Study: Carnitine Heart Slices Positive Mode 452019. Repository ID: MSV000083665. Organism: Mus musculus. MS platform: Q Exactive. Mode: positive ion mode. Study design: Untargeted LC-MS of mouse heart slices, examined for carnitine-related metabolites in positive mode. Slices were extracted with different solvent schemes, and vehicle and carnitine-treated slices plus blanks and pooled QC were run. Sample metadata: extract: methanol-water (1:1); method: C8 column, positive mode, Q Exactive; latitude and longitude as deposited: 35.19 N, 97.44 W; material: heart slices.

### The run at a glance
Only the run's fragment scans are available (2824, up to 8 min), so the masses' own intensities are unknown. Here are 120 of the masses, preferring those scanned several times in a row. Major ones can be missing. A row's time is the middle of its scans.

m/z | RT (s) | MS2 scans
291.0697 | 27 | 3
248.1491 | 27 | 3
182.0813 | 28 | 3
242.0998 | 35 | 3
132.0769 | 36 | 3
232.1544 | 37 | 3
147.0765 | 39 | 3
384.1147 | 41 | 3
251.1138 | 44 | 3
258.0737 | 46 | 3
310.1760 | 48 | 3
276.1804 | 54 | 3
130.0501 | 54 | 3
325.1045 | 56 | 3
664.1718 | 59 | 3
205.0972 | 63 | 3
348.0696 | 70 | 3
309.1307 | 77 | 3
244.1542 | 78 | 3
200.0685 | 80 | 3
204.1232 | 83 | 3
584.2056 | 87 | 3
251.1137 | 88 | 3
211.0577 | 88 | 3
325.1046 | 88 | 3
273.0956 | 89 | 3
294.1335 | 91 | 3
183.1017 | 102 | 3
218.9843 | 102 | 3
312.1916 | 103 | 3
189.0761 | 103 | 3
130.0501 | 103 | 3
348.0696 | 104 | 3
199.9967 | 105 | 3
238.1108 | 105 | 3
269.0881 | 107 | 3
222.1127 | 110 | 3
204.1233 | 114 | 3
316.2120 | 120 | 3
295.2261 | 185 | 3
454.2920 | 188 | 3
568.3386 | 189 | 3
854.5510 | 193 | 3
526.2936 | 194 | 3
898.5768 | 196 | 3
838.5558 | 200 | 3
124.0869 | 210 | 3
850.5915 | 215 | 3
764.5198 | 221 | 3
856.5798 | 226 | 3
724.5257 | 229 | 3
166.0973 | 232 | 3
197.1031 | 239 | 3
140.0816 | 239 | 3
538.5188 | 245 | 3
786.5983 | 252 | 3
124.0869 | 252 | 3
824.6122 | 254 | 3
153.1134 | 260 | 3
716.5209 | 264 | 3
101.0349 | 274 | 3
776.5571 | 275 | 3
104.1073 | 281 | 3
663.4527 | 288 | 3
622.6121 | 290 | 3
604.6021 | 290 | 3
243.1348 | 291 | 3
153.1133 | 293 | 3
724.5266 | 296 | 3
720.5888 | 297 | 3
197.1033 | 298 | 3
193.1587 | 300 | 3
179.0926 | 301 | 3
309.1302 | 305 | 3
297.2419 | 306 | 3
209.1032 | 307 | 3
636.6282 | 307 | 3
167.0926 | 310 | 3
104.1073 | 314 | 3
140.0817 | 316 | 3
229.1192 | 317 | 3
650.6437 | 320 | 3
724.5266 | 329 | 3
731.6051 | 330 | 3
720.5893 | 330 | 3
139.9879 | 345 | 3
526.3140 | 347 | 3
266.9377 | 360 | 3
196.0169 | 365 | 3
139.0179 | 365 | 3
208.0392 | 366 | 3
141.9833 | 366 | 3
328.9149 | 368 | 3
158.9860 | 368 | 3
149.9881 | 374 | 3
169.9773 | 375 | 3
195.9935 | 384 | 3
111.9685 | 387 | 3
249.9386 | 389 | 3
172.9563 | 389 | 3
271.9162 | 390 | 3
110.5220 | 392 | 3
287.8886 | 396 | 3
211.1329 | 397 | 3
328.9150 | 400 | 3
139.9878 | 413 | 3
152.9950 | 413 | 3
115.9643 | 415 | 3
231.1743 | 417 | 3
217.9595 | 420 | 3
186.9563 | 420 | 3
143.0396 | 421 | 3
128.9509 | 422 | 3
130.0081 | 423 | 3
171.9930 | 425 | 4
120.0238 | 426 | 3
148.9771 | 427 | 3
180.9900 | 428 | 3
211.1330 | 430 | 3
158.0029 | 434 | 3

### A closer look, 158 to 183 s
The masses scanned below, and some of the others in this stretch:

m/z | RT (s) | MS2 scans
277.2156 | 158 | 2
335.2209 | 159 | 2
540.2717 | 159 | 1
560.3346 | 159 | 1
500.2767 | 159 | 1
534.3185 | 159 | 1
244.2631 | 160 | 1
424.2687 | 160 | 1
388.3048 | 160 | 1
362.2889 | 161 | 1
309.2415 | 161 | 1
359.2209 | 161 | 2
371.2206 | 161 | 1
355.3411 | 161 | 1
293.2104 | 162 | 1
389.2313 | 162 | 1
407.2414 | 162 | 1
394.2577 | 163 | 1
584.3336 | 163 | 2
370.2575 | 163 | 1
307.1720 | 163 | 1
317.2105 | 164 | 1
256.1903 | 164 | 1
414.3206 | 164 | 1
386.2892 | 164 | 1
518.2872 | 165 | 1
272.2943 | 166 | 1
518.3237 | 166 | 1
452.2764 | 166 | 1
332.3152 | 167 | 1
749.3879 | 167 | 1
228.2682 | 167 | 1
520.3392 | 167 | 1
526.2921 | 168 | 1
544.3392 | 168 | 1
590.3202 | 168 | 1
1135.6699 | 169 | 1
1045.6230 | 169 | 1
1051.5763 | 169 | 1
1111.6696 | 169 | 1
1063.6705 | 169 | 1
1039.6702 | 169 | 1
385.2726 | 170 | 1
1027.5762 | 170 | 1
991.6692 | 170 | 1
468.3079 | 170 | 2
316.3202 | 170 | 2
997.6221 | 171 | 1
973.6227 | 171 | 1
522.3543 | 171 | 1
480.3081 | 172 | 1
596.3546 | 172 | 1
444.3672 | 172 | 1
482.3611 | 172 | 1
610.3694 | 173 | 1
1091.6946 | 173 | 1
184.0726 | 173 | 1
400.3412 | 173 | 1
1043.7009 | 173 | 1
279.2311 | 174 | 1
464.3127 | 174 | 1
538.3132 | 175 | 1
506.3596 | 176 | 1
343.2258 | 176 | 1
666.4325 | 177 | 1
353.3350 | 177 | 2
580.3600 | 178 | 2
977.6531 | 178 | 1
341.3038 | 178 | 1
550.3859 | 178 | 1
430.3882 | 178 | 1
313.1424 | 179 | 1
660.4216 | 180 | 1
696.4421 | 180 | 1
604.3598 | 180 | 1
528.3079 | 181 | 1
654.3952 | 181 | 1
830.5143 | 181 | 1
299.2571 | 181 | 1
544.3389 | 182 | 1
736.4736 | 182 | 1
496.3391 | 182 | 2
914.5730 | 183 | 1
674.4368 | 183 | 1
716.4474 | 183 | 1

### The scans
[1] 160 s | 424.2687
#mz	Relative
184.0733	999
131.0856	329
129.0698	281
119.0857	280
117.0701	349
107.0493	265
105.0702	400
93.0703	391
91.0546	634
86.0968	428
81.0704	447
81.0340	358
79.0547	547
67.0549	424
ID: Formula candidates: C23H38NO6+, score 0.85. Assuming C23H38NO6+: fragment formulas: 131.0856 C10H11+, 129.0698 C10H9+, 119.0857 C9H11+, 117.0701 C9H9+, 107.0493 C7H7O+, 105.0702 C8H9+, 93.0703 C7H9+, 91.0546 C7H7+, 81.0704 C6H9+, 81.0340 C5H5O+, 79.0547 C6H7+, 67.0549 C5H7+. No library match.

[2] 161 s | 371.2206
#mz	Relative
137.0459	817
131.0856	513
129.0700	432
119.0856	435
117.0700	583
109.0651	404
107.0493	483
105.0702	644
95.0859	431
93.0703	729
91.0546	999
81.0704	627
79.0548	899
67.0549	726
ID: Small ions: 131.0856 C10H11+, 129.0700 C10H9+, 119.0856 C9H11+, 117.0700 C9H9+, 109.0651 C7H9O+, 107.0493 C7H7O+, 105.0702 C8H9+, 95.0859 C7H11+, 93.0703 C7H9+, 91.0546 C7H7+, 81.0704 C6H9+, 79.0548 C6H7+, 67.0549 C5H7+. Often a marker: 91.0546 (benzyl or tropylium); isomers are possible. No confident formula. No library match.

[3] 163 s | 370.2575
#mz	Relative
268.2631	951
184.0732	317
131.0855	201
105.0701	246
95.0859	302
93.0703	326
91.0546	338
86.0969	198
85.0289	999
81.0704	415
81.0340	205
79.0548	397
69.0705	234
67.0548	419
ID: Lipid: CAR 13:2;O (C20H35NO5, [M+H]+).
Annotated peaks: 268.2631 C17H34NO+ (C3H2O4 lost) | 131.0855 C10H11+ | 105.0701 C8H9+ | 95.0859 C7H11+ | 93.0703 C7H9+ | 91.0546 C7H7+ | 86.0969 C5H12N+ | 85.0289 C4H5O2+ | 81.0704 C6H9+ | 81.0340 C5H5O+ | 79.0548 C6H7+ | 69.0705 C5H9+ | 67.0548 C5H7+

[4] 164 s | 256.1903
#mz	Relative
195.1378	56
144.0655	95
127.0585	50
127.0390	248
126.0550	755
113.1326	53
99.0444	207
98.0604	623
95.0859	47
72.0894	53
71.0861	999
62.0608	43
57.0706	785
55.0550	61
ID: The ion is C14H26NO3+.
Annotated peaks: 195.1378 C12H19O2+ (C2H7NO lost) | 144.0655 C6H10NO3+ (C8H16 lost) | 127.0390 C6H7O3+ (C8H19N lost) | 126.0550 C6H8NO2+ (C8H18O lost) | 113.1326 C8H17+ (C6H9NO3 lost) | 99.0444 C5H7O2+ (C9H19NO lost) | 98.0604 C5H8NO+ (C9H18O2 lost) | 95.0859 C7H11+ (C7H15NO3 lost) | 71.0861 C5H11+ (C9H15NO3 lost) | 62.0608 C2H8NO+ (C12H18O2 lost) | 57.0706 C4H9+ (C10H17NO3 lost) | 55.0550 C4H7+

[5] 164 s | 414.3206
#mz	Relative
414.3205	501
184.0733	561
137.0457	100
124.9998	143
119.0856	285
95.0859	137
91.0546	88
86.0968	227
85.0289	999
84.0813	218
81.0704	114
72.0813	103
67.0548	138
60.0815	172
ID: CAR 16:1;O, C23H43NO5, [M+H]+; acylcarnitine by its class-specific fragments.
Annotated peaks: 414.3205 C23H44NO5+ (precursor) | 137.0457 C4H9O5+ | 119.0856 C9H11+ | 95.0859 C7H11+ | 91.0546 C7H7+ | 86.0968 C5H12N+ | 85.0289 C4H5O2+ | 84.0813 C5H10N+ | 81.0704 C6H9+ | 72.0813 C4H10N+ | 67.0548 C5H7+ | 60.0815 C3H10N+

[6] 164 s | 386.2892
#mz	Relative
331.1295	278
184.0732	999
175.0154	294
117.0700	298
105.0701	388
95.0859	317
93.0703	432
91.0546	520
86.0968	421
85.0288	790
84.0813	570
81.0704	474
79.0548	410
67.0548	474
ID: [M+H]+ of CAR 14:1;O, C21H39NO5 (rule-based lipid annotation). The places of the oxygens and of any double bond are not determined.
Annotated peaks: 117.0700 C9H9+ | 105.0701 C8H9+ | 95.0859 C7H11+ | 93.0703 C7H9+ | 91.0546 C7H7+ | 86.0968 C5H12N+ | 85.0288 C4H5O2+ | 84.0813 C5H10N+ | 81.0704 C6H9+ | 79.0548 C6H7+ | 67.0548 C5H7+

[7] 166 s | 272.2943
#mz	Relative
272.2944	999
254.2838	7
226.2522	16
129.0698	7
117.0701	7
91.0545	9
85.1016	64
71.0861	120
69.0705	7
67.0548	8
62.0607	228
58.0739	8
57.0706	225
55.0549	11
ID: Likely formula C17H37NO ([M+H]+, ion C17H38NO+).
Possible structures for C17H37NO [M+H]+ (probability): 12% CCCCCCCCCCCCCC(C)NCCO (in silico) | 10% 2-pentadecoxyethanamine, CCCCCCCCCCCCCCCOCCN | 78% something else
Annotated peaks: 272.2944 C17H38NO+ (precursor) | 85.1016 C6H13+ (C11H25NO lost) | 71.0861 C5H11+ | 62.0607 C2H8NO+ | 57.0706 C4H9+ | 55.0549 C4H7+

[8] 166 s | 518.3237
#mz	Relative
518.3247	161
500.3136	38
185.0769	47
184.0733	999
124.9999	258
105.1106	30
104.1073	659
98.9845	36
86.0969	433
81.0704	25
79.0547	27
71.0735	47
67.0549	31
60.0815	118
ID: Level 3: LPC 18:3 | C26H48NO7P | [M+H]+. Double-bond position and branching are not determined.
Annotated peaks: 518.3247 C26H49NO7P+ (precursor) | 124.9999 C2H6O4P+ | 104.1073 C5H14NO+ | 86.0969 C5H12N+ | 60.0815 C3H10N+

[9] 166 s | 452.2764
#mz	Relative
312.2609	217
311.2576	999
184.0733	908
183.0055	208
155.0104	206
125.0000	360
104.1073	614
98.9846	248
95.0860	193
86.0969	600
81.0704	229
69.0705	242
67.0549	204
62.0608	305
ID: Comes out with scan 5, and together they fit one molecule, C23H43NO5, as [M+H]+ there and [M+K]+ here. Without that clue: The ion is C21H43NO7P+.
Annotated peaks: 311.2576 C19H35O3+ (C2H8NO4P lost) | 183.0055 C4H8O6P+ | 155.0104 C3H8O5P+ | 125.0000 C2H6O4P+ | 104.1073 C5H14NO+ | 98.9846 H4O4P+ | 95.0860 C7H11+ | 86.0969 C5H12N+ | 81.0704 C6H9+ | 69.0705 C5H9+ | 67.0549 C5H7+ | 62.0608 C2H8NO+

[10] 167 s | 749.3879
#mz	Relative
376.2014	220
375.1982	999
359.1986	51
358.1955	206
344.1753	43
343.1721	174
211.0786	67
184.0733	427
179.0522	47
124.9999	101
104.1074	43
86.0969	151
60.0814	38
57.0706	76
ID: The ion at 375.1982 would be the monomer if this is a proton-bound dimer. Small ions: 86.0969 C5H12N+, 57.0706 C4H9+. No confident formula. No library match.

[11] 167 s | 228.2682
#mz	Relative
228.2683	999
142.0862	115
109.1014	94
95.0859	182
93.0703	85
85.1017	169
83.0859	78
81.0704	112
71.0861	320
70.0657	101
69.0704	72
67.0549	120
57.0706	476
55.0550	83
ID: Likely formula C15H30 ([M+NH4]+, ion C15H34N+). Likely class: Saturated hydrocarbons.
Annotated peaks: 228.2683 C15H34N+ (precursor) | 85.1017 C6H13+ (C9H21N lost) | 83.0859 C6H11+ | 71.0861 C5H11+ (C10H23N lost) | 69.0704 C5H9+ | 57.0706 C4H9+ (C11H25N lost) | 55.0550 C4H7+

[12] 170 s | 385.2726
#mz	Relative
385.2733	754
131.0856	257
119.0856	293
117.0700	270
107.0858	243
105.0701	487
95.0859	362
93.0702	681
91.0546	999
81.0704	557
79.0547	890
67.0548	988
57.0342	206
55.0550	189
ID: The ion is C25H37O3+.
Annotated peaks: 385.2733 C25H37O3+ (precursor) | 131.0856 C10H11+ | 119.0856 C9H11+ | 117.0700 C9H9+ | 107.0858 C8H11+ | 105.0701 C8H9+ | 95.0859 C7H11+ | 93.0702 C7H9+ | 91.0546 C7H7+ | 81.0704 C6H9+ | 79.0547 C6H7+ | 67.0548 C5H7+ | 57.0342 C3H5O+ | 55.0550 C4H7+

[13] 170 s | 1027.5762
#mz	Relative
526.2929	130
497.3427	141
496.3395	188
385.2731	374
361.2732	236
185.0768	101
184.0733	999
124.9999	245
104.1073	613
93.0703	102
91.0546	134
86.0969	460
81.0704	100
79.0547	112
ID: Small ions: 104.1073 C5H14NO+, 93.0703 C7H9+, 91.0546 C7H7+, 86.0969 C5H12N+, 81.0704 C6H9+, 79.0547 C6H7+. Often a marker: 104.1073 (choline); isomers are possible. No confident formula. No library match.

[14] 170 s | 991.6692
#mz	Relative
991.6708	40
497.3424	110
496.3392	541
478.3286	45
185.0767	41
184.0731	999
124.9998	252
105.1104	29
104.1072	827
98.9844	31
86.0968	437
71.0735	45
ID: The ion is C48H101N2O14P2+.
Annotated peaks: 991.6708 C48H101N2O14P2+ (precursor) | 478.3286 C24H49NO6P+ | 124.9998 C2H6O4P+ | 104.1072 C5H14NO+ | 86.0968 C5H12N+

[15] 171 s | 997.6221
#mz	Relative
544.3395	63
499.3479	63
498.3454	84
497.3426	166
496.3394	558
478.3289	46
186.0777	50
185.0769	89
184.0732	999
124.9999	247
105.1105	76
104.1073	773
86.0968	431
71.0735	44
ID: Small ions: 104.1073 C5H14NO+, 86.0968 C5H12N+. Often a marker: 104.1073 (choline); isomers are possible. No confident formula. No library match.

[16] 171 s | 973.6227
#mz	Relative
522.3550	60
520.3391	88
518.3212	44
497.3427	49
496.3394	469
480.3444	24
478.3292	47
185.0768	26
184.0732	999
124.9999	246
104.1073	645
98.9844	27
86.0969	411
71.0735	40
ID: Small ions: 104.1073 C5H14NO+, 86.0969 C5H12N+. Often a marker: 104.1073 (choline); isomers are possible. No confident formula. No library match.

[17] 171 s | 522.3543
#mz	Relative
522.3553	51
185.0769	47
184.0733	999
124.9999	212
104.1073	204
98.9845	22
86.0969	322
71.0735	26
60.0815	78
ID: LPC 18:1, C26H52NO7P, [M+H]+; lysophosphatidylcholine by its class-specific fragments.
Annotated peaks: 522.3553 C26H53NO7P+ (precursor) | 124.9999 C2H6O4P+ | 104.1073 C5H14NO+ | 86.0969 C5H12N+ | 60.0815 C3H10N+

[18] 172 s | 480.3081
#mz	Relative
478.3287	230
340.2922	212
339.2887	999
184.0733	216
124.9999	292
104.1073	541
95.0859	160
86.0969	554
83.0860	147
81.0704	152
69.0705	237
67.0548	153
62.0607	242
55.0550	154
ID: The ion is C23H47NO7P+.
Annotated peaks: 339.2887 C21H39O3+ (C2H8NO4P lost) | 124.9999 C2H6O4P+ | 104.1073 C5H14NO+ | 95.0859 C7H11+ | 86.0969 C5H12N+ | 83.0860 C6H11+ | 81.0704 C6H9+ | 69.0705 C5H9+ | 67.0548 C5H7+ | 62.0607 C2H8NO+ | 55.0550 C4H7+

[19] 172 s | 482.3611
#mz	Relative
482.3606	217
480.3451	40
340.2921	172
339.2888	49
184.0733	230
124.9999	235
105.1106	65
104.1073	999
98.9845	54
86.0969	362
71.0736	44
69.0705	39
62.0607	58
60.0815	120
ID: C24H52NO6P, [M+H]+: LPC O-16:0 or an isomer (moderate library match).
Annotated peaks: 482.3606 C24H53NO6P+ (precursor) | 124.9999 C2H6O4P+ | 104.1073 C5H14NO+ | 86.0969 C5H12N+ | 60.0815 C3H10N+

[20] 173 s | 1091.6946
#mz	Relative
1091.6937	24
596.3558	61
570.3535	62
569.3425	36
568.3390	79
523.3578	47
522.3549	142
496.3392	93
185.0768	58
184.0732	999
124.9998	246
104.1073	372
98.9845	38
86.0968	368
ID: Small ions: 104.1073 C5H14NO+, 86.0968 C5H12N+. Often a marker: 104.1073 (choline); isomers are possible. No confident formula. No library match.

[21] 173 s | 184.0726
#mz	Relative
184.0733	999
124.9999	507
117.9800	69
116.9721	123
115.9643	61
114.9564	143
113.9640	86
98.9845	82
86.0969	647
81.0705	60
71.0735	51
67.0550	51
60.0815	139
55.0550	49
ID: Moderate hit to Phosphocholine, C[N+](C)(C)CCOP(=O)(O)O; C5H15NO4P as [M]+. The formula is firmer than the structure.
Annotated peaks: 124.9999 C2H6O4P+ (C3H9N lost) | 98.9845 H4O4P+ (C5H11N lost) | 86.0969 C5H12N+ (H3PO4 lost) | 60.0815 C3H10N+ (C2H5O4P lost)

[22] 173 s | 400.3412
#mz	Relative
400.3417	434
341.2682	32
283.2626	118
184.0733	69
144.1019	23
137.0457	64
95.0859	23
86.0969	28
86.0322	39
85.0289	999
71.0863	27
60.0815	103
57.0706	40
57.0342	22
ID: The ion is C23H46NO4+.
Annotated peaks: 400.3417 C23H46NO4+ (precursor) | 283.2626 C18H35O2+ (C5H11NO2 lost) | 85.0289 C4H5O2+ | 60.0815 C3H10N+

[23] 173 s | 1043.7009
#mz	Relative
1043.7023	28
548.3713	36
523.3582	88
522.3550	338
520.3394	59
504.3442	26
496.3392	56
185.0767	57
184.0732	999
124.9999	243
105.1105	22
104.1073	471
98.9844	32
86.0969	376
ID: Appears at about the same time as scan 17, and together they fit one molecule, C26H52NO7P, as [M+H]+ there and [2M+H]+ here. The ion is then C52H105N2O14P2+.
Annotated peaks: 1043.7023 C52H105N2O14P2+ (precursor) | 124.9999 C2H6O4P+ | 104.1073 C5H14NO+ | 86.0969 C5H12N+

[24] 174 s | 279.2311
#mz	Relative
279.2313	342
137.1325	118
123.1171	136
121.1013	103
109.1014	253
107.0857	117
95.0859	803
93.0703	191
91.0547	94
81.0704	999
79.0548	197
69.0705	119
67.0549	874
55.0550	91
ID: The ion is C18H31O2+.
Annotated peaks: 279.2313 C18H31O2+ (precursor) | 137.1325 C10H17+ (C8H14O2 lost) | 123.1171 C9H15+ (C9H16O2 lost) | 121.1013 C9H13+ (C9H18O2 lost) | 109.1014 C8H13+ (C10H18O2 lost) | 107.0857 C8H11+ (C10H20O2 lost) | 95.0859 C7H11+ (C11H20O2 lost) | 93.0703 C7H9+ (C11H22O2 lost) | 91.0547 C7H7+ (C11H24O2 lost) | 81.0704 C6H9+ (C12H22O2 lost) | 79.0548 C6H7+ | 69.0705 C5H9+ | 67.0549 C5H7+ | 55.0550 C4H7+

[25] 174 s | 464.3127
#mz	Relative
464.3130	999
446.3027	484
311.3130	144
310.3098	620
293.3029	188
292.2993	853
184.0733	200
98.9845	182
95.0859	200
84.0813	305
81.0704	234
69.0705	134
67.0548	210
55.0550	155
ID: The ion is C23H47NO6P+.
Annotated peaks: 464.3130 C23H47NO6P+ (precursor) | 446.3027 C23H45NO5P+ (H2O lost) | 310.3098 C20H40NO+ (C3H7O5P lost) | 292.2993 C20H38N+ (C3H9O6P lost) | 98.9845 H4O4P+ | 95.0859 C7H11+ | 84.0813 C5H10N+ | 81.0704 C6H9+ | 69.0705 C5H9+ | 67.0548 C5H7+ | 55.0550 C4H7+

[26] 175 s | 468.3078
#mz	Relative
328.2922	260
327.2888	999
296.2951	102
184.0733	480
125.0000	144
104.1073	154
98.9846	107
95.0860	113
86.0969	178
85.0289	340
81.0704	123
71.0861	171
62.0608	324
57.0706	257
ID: The ion is C22H47NO7P+.
Annotated peaks: 327.2888 C20H39O3+ (C2H8NO4P lost) | 296.2951 C19H38NO+ (C3H9O6P lost) | 125.0000 C2H6O4P+ | 104.1073 C5H14NO+ | 98.9846 H4O4P+ | 95.0860 C7H11+ | 86.0969 C5H12N+ | 85.0289 C4H5O2+ | 81.0704 C6H9+ | 71.0861 C5H11+ | 62.0608 C2H8NO+ | 57.0706 C4H9+

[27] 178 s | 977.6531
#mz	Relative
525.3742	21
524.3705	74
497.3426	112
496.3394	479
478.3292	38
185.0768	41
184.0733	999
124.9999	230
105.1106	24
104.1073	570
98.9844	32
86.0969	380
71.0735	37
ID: Small ions: 104.1073 C5H14NO+, 86.0969 C5H12N+. Often a marker: 104.1073 (choline); isomers are possible. No confident formula. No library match.

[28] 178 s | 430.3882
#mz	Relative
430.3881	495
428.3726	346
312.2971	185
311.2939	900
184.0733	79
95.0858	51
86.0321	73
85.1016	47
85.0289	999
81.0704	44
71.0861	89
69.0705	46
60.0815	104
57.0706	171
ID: Tentative composition C25H52NO4+. This scan alone may not settle the call.
Possible structures for C25H52NO4 [M]+ (probability): 30% bis(2-hydroxyethyl)-methyl-(2-octadecanoyloxyethyl)azanium, CCCCCCCCCCCCCCCCCC(=O)OCC[N+](C)(CCO)CCO | 70% something else
Annotated peaks: 430.3881 C25H52NO4+ (precursor) | 311.2939 C20H39O2+ (C5H13NO2 lost) | 95.0858 C7H11+ | 85.1016 C6H13+ | 85.0289 C4H5O2+ | 81.0704 C6H9+ | 71.0861 C5H11+ | 69.0705 C5H9+ | 60.0815 C3H10N+ | 57.0706 C4H9+

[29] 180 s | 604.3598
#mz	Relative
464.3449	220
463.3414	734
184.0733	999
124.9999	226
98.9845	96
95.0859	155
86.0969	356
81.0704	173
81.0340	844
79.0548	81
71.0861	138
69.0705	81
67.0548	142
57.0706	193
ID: Tentative composition C30H55NO9P+.
Annotated peaks: 463.3414 C28H47O5+ (C2H8NO4P lost) | 124.9999 C2H6O4P+ | 98.9845 H4O4P+ | 95.0859 C7H11+ | 86.0969 C5H12N+ | 81.0704 C6H9+ | 81.0340 C5H5O+ | 79.0548 C6H7+ | 71.0861 C5H11+ | 69.0705 C5H9+ | 67.0548 C5H7+ | 57.0706 C4H9+

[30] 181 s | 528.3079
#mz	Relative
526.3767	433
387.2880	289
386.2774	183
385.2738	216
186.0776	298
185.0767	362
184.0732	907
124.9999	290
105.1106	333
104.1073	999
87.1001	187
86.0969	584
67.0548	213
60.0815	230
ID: Tentative composition C27H47NO7P+. This spectrum alone may not be enough to confirm it.
Annotated peaks: 124.9999 C2H6O4P+ | 104.1073 C5H14NO+ | 86.0969 C5H12N+ | 67.0548 C5H7+ | 60.0815 C3H10N+

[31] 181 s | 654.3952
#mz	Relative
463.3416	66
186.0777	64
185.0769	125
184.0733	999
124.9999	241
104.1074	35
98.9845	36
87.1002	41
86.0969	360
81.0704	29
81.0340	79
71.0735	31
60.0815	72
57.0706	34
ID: Tentative composition C31H61NO11P+. This ion alone may not settle the call.
Annotated peaks: 463.3416 C28H47O5+ | 124.9999 C2H6O4P+ | 86.0969 C5H12N+ | 81.0340 C5H5O+ | 60.0815 C3H10N+

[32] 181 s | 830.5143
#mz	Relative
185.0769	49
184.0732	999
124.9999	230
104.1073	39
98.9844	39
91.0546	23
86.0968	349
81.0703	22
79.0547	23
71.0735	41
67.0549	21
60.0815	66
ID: Small ions: 86.0968 C5H12N+, 60.0815 C3H10N+. No confident formula. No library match.

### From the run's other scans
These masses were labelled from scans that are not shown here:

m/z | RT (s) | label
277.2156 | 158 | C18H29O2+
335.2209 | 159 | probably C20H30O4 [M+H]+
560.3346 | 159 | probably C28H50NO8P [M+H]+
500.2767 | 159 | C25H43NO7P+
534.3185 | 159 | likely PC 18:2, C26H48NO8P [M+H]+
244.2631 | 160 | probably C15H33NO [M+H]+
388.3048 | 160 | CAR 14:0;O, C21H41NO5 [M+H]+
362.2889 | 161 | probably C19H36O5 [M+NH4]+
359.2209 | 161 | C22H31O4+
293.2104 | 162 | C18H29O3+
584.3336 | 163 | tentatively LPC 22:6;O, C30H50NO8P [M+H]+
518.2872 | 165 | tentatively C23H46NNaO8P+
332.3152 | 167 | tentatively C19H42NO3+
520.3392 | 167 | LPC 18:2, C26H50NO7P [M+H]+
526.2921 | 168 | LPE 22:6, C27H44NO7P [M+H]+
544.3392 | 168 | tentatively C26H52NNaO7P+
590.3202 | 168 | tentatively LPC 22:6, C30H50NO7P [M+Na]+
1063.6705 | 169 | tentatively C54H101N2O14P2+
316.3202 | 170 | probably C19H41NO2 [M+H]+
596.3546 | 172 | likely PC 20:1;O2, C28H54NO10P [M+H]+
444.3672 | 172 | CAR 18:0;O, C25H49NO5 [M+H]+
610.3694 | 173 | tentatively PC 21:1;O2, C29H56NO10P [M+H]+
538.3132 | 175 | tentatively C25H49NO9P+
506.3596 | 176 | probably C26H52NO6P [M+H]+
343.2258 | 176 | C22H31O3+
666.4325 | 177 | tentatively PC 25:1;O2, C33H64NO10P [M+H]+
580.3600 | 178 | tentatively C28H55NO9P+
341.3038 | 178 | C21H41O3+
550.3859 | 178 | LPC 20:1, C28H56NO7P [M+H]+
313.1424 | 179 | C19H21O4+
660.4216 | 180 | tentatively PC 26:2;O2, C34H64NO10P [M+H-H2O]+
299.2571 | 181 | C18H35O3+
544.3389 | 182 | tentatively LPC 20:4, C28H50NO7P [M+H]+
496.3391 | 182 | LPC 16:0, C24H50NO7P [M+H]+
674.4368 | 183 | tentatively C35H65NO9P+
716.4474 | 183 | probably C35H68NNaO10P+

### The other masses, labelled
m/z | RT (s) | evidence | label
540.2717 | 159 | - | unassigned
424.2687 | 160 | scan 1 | unassigned
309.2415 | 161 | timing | probably [M+H-2H2O]+ of the molecule that gives 362.2889 (C19H36O5)
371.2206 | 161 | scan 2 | unassigned
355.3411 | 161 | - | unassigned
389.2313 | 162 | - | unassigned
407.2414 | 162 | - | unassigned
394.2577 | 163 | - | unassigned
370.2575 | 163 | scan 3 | CAR 13:2;O, C20H35NO5 [M+H]+
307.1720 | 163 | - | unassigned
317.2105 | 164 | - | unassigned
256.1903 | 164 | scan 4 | C14H26NO3+
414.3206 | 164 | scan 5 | CAR 16:1;O, C23H43NO5 [M+H]+
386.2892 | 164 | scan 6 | CAR 14:1;O, C21H39NO5 [M+H]+
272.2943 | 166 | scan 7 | probably C17H37NO [M+H]+
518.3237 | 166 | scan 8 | LPC 18:3, C26H48NO7P [M+H]+
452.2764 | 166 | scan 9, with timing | C21H43NO7P+, though it may just be [M+K]+ of the molecule that gives 414.3206 (CAR 16:1;O)
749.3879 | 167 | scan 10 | unassigned
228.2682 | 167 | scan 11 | probably C15H30 [M+NH4]+
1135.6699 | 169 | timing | probably [2M+H]+ of the molecule that gives 590.3202 (tentatively LPC 22:6)
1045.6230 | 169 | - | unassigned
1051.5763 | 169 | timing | probably [2M+H]+ of the molecule that gives 526.2921 (LPE 22:6)
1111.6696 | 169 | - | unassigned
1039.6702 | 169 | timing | probably [2M+H]+ of the molecule that gives 520.3392 (LPC 18:2)
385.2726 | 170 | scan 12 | C25H37O3+
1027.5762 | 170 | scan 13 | unassigned
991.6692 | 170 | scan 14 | C48H101N2O14P2+
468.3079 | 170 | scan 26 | C22H47NO7P+
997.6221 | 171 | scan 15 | unassigned
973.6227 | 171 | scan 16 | unassigned
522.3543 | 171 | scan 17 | LPC 18:1, C26H52NO7P [M+H]+
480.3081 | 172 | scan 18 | C23H47NO7P+
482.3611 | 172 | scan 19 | tentatively LPC O-16:0 or an isomer, C24H52NO6P [M+H]+
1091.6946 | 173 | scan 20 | unassigned
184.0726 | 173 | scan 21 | tentatively Phosphocholine or an isomer, C5H15NO4P [M]+
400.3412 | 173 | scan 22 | C23H46NO4+
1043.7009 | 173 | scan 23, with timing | probably [2M+H]+ of the molecule that gives 522.3543 (LPC 18:1)
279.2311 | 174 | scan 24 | C18H31O2+
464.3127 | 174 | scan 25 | C23H47NO6P+
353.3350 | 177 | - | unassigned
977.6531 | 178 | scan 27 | unassigned
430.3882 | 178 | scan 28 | tentatively C25H52NO4+
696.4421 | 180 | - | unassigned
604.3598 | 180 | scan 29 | tentatively C30H55NO9P+
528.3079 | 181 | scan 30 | tentatively C27H47NO7P+
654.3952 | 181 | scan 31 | tentatively C31H61NO11P+
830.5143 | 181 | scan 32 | unassigned
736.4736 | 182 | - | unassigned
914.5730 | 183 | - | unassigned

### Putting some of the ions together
- At 161 s, 2 masses probably come from one molecule, C19H36O5: 362.2889 [M+NH4]+ and 309.2415 [M+H-2H2O]+.
- At 167 s, 2 masses probably come from one molecule, LPC 18:2 (C26H50NO7P): 520.3392 [M+H]+ and 1039.6702 [2M+H]+.
- At 168 s, 2 masses probably come from one molecule, LPE 22:6 (C27H44NO7P): 526.2921 [M+H]+ and 1051.5763 [2M+H]+.
- At 168 s, 2 masses probably come from one molecule, tentatively LPC 22:6 (C30H50NO7P): 590.3202 [M+Na]+ and 1135.6699 [2M+H]+.
- At 171 s, 2 masses probably come from one molecule, LPC 18:1 (C26H52NO7P): 522.3543 [M+H]+ and 1043.7009 [2M+H]+.